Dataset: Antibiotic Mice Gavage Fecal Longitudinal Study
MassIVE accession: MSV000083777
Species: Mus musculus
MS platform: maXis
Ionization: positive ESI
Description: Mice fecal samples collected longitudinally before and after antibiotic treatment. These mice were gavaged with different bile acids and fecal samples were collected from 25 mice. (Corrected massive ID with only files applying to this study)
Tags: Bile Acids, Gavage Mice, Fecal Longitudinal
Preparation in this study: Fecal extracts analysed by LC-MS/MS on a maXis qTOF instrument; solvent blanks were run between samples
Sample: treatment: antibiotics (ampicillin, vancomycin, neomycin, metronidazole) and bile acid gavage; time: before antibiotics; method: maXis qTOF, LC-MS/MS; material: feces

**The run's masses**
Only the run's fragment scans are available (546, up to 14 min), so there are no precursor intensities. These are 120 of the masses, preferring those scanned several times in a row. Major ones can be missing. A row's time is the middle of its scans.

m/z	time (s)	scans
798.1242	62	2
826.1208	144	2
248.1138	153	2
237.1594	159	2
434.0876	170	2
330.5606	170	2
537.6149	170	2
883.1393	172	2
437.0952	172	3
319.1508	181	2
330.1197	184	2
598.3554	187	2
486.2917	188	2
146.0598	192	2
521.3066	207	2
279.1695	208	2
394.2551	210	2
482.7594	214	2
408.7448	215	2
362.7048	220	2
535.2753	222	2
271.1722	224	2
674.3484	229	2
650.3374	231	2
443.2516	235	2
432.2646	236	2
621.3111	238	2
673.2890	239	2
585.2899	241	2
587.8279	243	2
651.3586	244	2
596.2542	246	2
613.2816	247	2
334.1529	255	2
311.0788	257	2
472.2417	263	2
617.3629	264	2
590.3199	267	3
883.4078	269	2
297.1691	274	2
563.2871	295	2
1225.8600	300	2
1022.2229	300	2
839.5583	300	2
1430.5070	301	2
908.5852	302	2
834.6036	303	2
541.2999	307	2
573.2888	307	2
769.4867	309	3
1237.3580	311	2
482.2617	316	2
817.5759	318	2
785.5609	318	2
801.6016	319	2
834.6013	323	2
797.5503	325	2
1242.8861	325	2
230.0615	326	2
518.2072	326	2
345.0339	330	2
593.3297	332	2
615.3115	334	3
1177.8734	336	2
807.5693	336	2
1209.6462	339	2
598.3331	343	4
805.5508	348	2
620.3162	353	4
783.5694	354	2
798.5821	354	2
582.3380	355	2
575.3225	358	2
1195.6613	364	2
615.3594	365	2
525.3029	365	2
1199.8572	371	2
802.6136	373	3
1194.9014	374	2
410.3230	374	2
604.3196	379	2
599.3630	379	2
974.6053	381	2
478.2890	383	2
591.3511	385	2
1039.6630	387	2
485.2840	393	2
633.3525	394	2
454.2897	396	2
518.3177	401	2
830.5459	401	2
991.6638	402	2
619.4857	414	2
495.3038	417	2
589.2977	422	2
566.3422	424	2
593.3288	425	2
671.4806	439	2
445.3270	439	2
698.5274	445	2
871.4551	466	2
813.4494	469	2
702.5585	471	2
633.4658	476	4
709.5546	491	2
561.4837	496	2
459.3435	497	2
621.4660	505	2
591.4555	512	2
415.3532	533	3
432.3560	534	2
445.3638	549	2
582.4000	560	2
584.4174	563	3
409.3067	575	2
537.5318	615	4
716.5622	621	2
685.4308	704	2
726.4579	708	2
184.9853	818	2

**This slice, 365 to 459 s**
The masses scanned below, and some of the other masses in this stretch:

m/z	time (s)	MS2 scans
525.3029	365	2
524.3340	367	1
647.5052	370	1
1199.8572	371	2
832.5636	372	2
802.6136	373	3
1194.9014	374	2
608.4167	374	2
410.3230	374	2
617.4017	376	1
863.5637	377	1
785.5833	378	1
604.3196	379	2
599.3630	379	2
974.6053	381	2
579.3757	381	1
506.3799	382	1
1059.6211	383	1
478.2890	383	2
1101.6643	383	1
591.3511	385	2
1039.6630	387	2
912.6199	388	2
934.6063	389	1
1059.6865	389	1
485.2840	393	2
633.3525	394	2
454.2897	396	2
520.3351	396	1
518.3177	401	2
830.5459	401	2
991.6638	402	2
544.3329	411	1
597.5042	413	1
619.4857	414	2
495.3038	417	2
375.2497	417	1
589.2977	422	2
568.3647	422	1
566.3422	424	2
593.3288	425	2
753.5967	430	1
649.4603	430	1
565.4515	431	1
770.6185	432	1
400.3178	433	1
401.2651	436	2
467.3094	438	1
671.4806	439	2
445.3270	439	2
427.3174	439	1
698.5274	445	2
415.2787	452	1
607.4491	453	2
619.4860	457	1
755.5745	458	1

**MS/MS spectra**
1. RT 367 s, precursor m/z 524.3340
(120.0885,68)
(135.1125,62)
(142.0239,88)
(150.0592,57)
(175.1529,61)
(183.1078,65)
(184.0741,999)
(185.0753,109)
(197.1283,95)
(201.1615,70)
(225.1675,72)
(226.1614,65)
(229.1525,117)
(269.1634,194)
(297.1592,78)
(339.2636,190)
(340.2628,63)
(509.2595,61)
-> Fragments with one fitting formula: 135.1125 C5H15N2O2+.

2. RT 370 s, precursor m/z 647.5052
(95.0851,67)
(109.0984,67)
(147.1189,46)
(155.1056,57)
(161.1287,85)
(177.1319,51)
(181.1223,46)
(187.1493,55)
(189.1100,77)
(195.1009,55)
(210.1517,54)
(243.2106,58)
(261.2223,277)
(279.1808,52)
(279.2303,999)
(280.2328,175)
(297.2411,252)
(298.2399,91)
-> Ion formula probably C36H71O9+. A better scan would help confirm this.
Annotated peaks: m/z 95.0851 C7H11+; m/z 155.1056 C9H15O2+; m/z 181.1223 C11H17O2+; m/z 195.1009 C11H15O3+; m/z 243.2106 C18H27+; m/z 261.2223 C18H29O+; m/z 279.1808 C13H27O6+; m/z 279.2303 C18H31O2+; m/z 297.2411 C18H33O3+
Candidates for C36H70O9 [M+H]+, with the chance of each: O=C(O)CCCCCCCC(O)C(O)CCCCCCCCOC(=O)CCCCCCCC(O)C(O)CCCCCCCCO: 0.15; other: 0.85

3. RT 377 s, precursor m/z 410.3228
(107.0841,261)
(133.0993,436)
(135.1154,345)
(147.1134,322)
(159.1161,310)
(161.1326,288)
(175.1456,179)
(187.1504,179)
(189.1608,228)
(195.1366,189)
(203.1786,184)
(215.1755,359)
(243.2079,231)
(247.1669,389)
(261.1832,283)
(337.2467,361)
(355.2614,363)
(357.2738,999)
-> Fragments with one fitting formula: 161.1326 C12H17+, 159.1161 C12H15+.

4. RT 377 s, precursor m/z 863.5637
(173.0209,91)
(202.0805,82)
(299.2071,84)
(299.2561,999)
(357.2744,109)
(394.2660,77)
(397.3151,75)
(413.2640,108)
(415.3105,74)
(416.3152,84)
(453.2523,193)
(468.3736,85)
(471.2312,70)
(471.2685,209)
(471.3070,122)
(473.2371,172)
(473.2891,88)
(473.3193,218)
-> A weak lead: PI 36:2, C45H83O13P, [M+H]+.
Annotated peaks: m/z 173.0209 C3H10O6P+; m/z 299.2561 C18H35O3+; m/z 413.2640 C19H42O7P+; m/z 453.2523 C28H38O3P+

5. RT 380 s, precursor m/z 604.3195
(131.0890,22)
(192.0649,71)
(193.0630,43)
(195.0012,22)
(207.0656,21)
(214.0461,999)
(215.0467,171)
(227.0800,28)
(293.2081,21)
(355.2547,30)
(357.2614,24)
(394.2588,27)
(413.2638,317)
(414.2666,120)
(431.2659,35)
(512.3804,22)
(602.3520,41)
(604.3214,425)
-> Ion formula probably C34H47NNaO7+.
Annotated peaks: m/z 192.0649 C10H10NO3+; m/z 193.0630 C12H10NaO+; m/z 214.0461 C10H9NNaO3+; m/z 413.2638 C24H38NaO4+; m/z 604.3214 precursor
Candidates for C34H47NO7 [M+Na]+, with the chance of each: CC(CCC(=O)O)C1CCC2C3C(O)CC4CC(OC(=O)CC5C(=O)Nc6ccccc65)CCC4(C)C3CC(O)C12C (in silico): 0.23; other: 0.77

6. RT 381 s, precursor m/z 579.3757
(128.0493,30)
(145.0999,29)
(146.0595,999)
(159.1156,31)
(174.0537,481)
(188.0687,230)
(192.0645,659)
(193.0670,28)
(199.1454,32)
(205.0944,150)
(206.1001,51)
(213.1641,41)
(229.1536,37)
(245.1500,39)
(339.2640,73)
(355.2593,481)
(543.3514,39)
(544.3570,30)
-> Unassigned.

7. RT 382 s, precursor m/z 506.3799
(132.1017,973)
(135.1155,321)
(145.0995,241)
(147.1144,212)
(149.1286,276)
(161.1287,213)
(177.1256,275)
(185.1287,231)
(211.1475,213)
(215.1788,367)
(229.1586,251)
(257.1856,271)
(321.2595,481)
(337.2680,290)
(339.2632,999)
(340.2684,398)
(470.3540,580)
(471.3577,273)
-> Unknown.

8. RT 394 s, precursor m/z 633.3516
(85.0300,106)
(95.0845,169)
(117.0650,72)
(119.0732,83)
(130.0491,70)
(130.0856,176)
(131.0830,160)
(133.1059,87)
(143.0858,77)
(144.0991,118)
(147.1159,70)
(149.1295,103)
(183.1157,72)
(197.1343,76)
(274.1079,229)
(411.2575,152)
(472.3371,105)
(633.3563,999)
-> Fragments with one fitting formula: 147.1159 C11H15+, 143.0858 C11H11+, 130.0491 C5H8NO3+, 117.0650 C4H9N2O2+.

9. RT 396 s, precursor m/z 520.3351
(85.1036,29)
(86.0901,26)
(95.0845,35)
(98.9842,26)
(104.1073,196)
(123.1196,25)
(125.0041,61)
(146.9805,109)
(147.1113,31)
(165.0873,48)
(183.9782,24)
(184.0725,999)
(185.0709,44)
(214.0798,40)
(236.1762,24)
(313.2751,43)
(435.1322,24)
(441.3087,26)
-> A weak lead: LPC 18:2, C26H50NO7P, [M+H]+.
Annotated peaks: m/z 104.1073 C5H14NO+; m/z 184.0725 C5H15NO4P+; m/z 313.2751 C19H37O3+

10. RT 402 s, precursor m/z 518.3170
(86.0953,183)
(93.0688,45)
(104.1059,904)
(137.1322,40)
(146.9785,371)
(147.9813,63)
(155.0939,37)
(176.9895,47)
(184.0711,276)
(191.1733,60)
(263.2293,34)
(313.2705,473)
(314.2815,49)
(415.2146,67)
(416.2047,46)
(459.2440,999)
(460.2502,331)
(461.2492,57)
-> Ion formula probably C24H50NNaO7P+. A better scan would help confirm this.

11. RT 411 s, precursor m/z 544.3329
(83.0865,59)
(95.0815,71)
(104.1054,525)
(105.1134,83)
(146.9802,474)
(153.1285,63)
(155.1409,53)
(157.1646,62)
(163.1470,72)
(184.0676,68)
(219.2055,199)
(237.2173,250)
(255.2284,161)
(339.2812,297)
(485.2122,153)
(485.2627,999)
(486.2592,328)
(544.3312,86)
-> A weak lead: LPC 18:1, C26H52NO7P, [M+Na]+. A better scan would help confirm this.
Annotated peaks: m/z 163.1470 C12H19+; m/z 237.2173 C14H30NaO+; m/z 485.2627 C23H43NaO7P+; m/z 486.2592 C22H42NNaO7P+; m/z 544.3312 precursor

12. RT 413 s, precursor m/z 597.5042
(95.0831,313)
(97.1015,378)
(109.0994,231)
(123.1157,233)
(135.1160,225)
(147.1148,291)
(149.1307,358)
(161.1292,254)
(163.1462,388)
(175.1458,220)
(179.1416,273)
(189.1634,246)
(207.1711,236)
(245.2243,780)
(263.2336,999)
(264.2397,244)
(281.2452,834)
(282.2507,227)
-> Fragments with one fitting formula: 135.1160 C10H15+, 97.1015 C7H13+.

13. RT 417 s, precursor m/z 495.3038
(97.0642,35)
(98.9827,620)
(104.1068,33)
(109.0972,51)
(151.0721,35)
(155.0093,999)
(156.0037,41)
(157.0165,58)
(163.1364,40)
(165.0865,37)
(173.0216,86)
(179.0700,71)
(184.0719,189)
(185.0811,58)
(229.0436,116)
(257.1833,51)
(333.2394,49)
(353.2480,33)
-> Ion formula probably C24H48O8P+. A better scan would help confirm this.
Annotated peaks: m/z 155.0093 C3H8O5P+; m/z 173.0216 C3H10O6P+; m/z 179.0700 C10H11O3+; m/z 185.0811 C9H13O4+

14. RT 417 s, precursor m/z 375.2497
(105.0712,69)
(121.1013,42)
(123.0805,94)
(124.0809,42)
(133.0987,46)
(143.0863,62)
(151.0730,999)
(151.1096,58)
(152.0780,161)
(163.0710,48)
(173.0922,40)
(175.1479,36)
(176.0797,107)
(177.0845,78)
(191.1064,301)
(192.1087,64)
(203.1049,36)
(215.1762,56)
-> Ion formula probably C23H35O4+. A better scan would help confirm this. Some main peaks are unassigned, so the spectrum may be mixed.

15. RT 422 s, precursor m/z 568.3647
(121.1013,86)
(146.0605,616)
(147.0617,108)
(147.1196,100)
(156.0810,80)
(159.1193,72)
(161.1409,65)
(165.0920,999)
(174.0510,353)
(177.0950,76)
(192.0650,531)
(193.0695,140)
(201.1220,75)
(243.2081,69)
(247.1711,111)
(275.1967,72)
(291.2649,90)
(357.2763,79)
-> Ion formula probably C31H54NO6S+.
Annotated peaks: m/z 121.1013 C9H13+; m/z 146.0605 C9H8NO+; m/z 147.1196 C8H19S+; m/z 156.0810 C11H10N+; m/z 159.1193 C9H19S+; m/z 177.0950 C8H17O2S+; m/z 192.0650 C10H10NO3+; m/z 247.1711 C13H27O2S+; m/z 357.2763 C24H37O2+

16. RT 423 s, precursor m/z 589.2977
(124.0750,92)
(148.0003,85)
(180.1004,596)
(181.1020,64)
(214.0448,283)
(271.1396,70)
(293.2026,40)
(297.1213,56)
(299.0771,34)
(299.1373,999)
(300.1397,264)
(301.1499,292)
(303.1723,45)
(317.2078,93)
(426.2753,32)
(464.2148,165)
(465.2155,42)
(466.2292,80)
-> C33H41N4O6+; most likely C33H40N4O6 as [M+H]+. No structure assigned. Likely class: Tetrapyrroles and derivatives. A better scan would help confirm this.
Annotated peaks: m/z 124.0750 C7H10NO+; m/z 180.1004 C8H12N4O+•; m/z 214.0448 C7H8N3O5+; m/z 271.1396 C11H19N4O4+; m/z 293.2026 C20H25N2+; m/z 297.1213 C17H17N2O3+; m/z 299.1373 C17H19N2O3+; m/z 301.1499 C12H21N4O5+; m/z 317.2078 C15H29N2O5+; m/z 464.2148 C26H30N3O5+
Candidates for C33H40N4O6 [M+H]+, with the chance of each: C=CC1=C(C)C(Cc2[nH]c(Cc3[nH]c(CC4NC(=O)C(C)=C4C=C)c(C)c3CCC(=O)O)c(CCC(=O)O)c2C)NC1=O: 0.16; other: 0.84

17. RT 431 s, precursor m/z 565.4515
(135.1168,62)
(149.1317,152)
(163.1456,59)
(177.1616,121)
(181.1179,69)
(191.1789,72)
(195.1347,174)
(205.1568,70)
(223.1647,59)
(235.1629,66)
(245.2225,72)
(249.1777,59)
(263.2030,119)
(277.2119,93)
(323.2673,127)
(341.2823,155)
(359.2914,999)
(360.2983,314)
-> Fragments with one fitting formula: 149.1317 C11H17+, 135.1168 C10H15+.

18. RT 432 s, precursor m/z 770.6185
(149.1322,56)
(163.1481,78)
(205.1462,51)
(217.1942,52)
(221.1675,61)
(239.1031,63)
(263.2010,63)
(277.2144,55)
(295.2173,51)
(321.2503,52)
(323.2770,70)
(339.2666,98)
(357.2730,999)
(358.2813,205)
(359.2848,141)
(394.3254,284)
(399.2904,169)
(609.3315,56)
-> Fragments with one fitting formula: 163.1481 C12H19+, 149.1322 C11H17+.

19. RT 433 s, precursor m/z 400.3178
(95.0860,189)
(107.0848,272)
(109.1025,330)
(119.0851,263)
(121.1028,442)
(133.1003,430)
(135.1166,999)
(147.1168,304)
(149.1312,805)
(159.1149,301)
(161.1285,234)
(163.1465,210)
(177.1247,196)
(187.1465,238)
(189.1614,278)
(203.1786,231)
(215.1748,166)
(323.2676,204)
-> Fragments with one fitting formula: 147.1168 C11H15+, 135.1166 C10H15+, 133.1003 C10H13+, 119.0851 C9H11+, 107.0848 C8H11+, 95.0860 C7H11+.

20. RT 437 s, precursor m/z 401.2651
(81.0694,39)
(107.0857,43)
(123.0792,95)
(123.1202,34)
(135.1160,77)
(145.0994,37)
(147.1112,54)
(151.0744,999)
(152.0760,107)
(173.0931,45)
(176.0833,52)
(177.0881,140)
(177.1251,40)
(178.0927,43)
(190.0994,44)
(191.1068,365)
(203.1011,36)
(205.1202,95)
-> The ion is C25H37O4+. A better scan would help confirm this.
Annotated peaks: m/z 107.0857 C8H11+; m/z 135.1160 C10H15+; m/z 151.0744 C9H11O2+; m/z 191.1068 C12H15O2+
Candidates for C25H36O4 [M+H]+, with the chance of each: 11'-carboxy-gamma-tocotrienol, CC(=CCCC1(C)CCc2cc(O)c(C)c(C)c2O1)CCC=C(C)CCC(=O)O: 0.17; other: 0.83

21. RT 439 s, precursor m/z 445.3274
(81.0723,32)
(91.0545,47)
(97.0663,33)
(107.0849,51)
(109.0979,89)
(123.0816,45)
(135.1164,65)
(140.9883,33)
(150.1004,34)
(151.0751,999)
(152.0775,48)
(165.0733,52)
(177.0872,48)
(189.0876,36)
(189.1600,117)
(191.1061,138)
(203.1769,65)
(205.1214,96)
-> Fragments with one fitting formula: 135.1164 C10H15+, 107.0849 C8H11+. Formula candidates: C26H46NaO4+, score 0.08.

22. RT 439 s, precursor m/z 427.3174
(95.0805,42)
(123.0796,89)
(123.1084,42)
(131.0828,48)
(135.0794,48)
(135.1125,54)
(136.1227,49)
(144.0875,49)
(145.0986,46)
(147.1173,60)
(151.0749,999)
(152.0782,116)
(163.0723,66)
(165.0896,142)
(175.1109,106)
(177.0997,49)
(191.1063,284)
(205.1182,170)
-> Ion formula probably C28H43O3+.
Annotated peaks: m/z 123.0796 C8H11O+; m/z 135.0794 C9H11O+; m/z 147.1173 C11H15+; m/z 151.0749 C9H11O2+; m/z 175.1109 C12H15O+; m/z 191.1063 C12H15O2+
Candidates for C28H42O3 [M+H]+, with the chance of each: 13'-Hydroxy-gamma-tocotrienol, CC(=CCCC(C)=CCCC(C)=CCCC1(C)CCc2cc(O)c(C)c(C)c2O1)CO: 0.14; other: 0.86

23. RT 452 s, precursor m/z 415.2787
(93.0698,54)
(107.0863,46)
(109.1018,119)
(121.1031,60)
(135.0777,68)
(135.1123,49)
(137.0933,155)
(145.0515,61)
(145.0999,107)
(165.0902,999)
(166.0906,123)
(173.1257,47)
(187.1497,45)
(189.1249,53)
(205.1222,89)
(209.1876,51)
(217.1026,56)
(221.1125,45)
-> Ion formula probably C24H40NaO4+. A better scan would help confirm this.
Annotated peaks: m/z 93.0698 C7H9+; m/z 107.0863 C8H11+; m/z 109.1018 C8H13+; m/z 135.0777 C7H12NaO+; m/z 137.0933 C7H14NaO+; m/z 165.0902 C10H13O2+; m/z 189.1249 C11H18NaO+; m/z 205.1222 C13H17O2+; m/z 209.1876 C12H26NaO+

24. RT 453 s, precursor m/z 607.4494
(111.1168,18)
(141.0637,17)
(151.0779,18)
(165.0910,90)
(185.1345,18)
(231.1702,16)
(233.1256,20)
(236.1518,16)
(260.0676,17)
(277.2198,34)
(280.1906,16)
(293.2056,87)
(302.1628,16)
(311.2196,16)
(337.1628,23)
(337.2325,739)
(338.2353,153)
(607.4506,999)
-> Ion formula probably C34H64NaO7+.
Annotated peaks: m/z 165.0910 C10H13O2+; m/z 337.2325 C18H34NaO4+; m/z 607.4506 precursor

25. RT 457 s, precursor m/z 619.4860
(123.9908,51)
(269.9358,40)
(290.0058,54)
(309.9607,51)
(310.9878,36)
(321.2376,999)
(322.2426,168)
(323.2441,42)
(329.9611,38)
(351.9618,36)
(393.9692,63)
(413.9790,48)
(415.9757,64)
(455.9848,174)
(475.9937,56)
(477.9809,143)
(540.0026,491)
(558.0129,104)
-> The ion is C36H68NaO6+. Some main peaks are unassigned, so the spectrum may be mixed.

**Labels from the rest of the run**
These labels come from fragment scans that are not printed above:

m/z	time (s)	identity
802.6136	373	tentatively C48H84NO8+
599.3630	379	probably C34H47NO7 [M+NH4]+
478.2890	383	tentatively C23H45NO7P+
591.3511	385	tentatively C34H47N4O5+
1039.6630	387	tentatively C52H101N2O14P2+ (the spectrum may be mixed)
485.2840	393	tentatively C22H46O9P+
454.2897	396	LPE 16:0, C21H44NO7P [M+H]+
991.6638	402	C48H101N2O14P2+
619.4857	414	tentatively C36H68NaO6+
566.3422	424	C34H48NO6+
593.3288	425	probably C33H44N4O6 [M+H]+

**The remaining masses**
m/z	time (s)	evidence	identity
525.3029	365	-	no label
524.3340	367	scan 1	no label
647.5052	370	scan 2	tentatively C36H71O9+
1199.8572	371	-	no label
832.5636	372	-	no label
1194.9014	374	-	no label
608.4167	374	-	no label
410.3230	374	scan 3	no label
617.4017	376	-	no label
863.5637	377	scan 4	tentatively PI 36:2, C45H83O13P [M+H]+
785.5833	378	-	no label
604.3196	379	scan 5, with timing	probably [M+Na]+ of the molecule that gives 599.3630 (C34H47NO7)
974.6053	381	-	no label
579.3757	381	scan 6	no label
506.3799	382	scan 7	no label
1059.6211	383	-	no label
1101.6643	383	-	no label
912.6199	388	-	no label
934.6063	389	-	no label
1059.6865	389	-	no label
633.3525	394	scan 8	no label
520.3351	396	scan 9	tentatively LPC 18:2, C26H50NO7P [M+H]+
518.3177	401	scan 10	tentatively C24H50NNaO7P+
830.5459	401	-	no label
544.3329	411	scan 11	tentatively LPC 18:1, C26H52NO7P [M+Na]+
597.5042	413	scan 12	no label
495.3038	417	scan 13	tentatively C24H48O8P+
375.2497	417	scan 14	tentatively C23H35O4+ (the spectrum may be mixed)
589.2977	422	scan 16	probably C33H40N4O6 [M+H]+
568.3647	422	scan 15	tentatively C31H54NO6S+
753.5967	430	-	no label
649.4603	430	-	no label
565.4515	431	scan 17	no label
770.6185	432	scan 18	no label
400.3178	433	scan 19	no label
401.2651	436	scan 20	probably C25H37O4+
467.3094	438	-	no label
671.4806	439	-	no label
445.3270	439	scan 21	no label
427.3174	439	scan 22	tentatively C28H43O3+
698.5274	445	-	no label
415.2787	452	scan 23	tentatively C24H40NaO4+
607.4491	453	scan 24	tentatively C34H64NaO7+
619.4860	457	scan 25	probably C36H68NaO6+ (the spectrum may be mixed)
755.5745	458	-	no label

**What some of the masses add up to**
- At 379 s, 2 masses probably come from one molecule, C34H47NO7: 599.3630 [M+NH4]+ and 604.3196 [M+Na]+.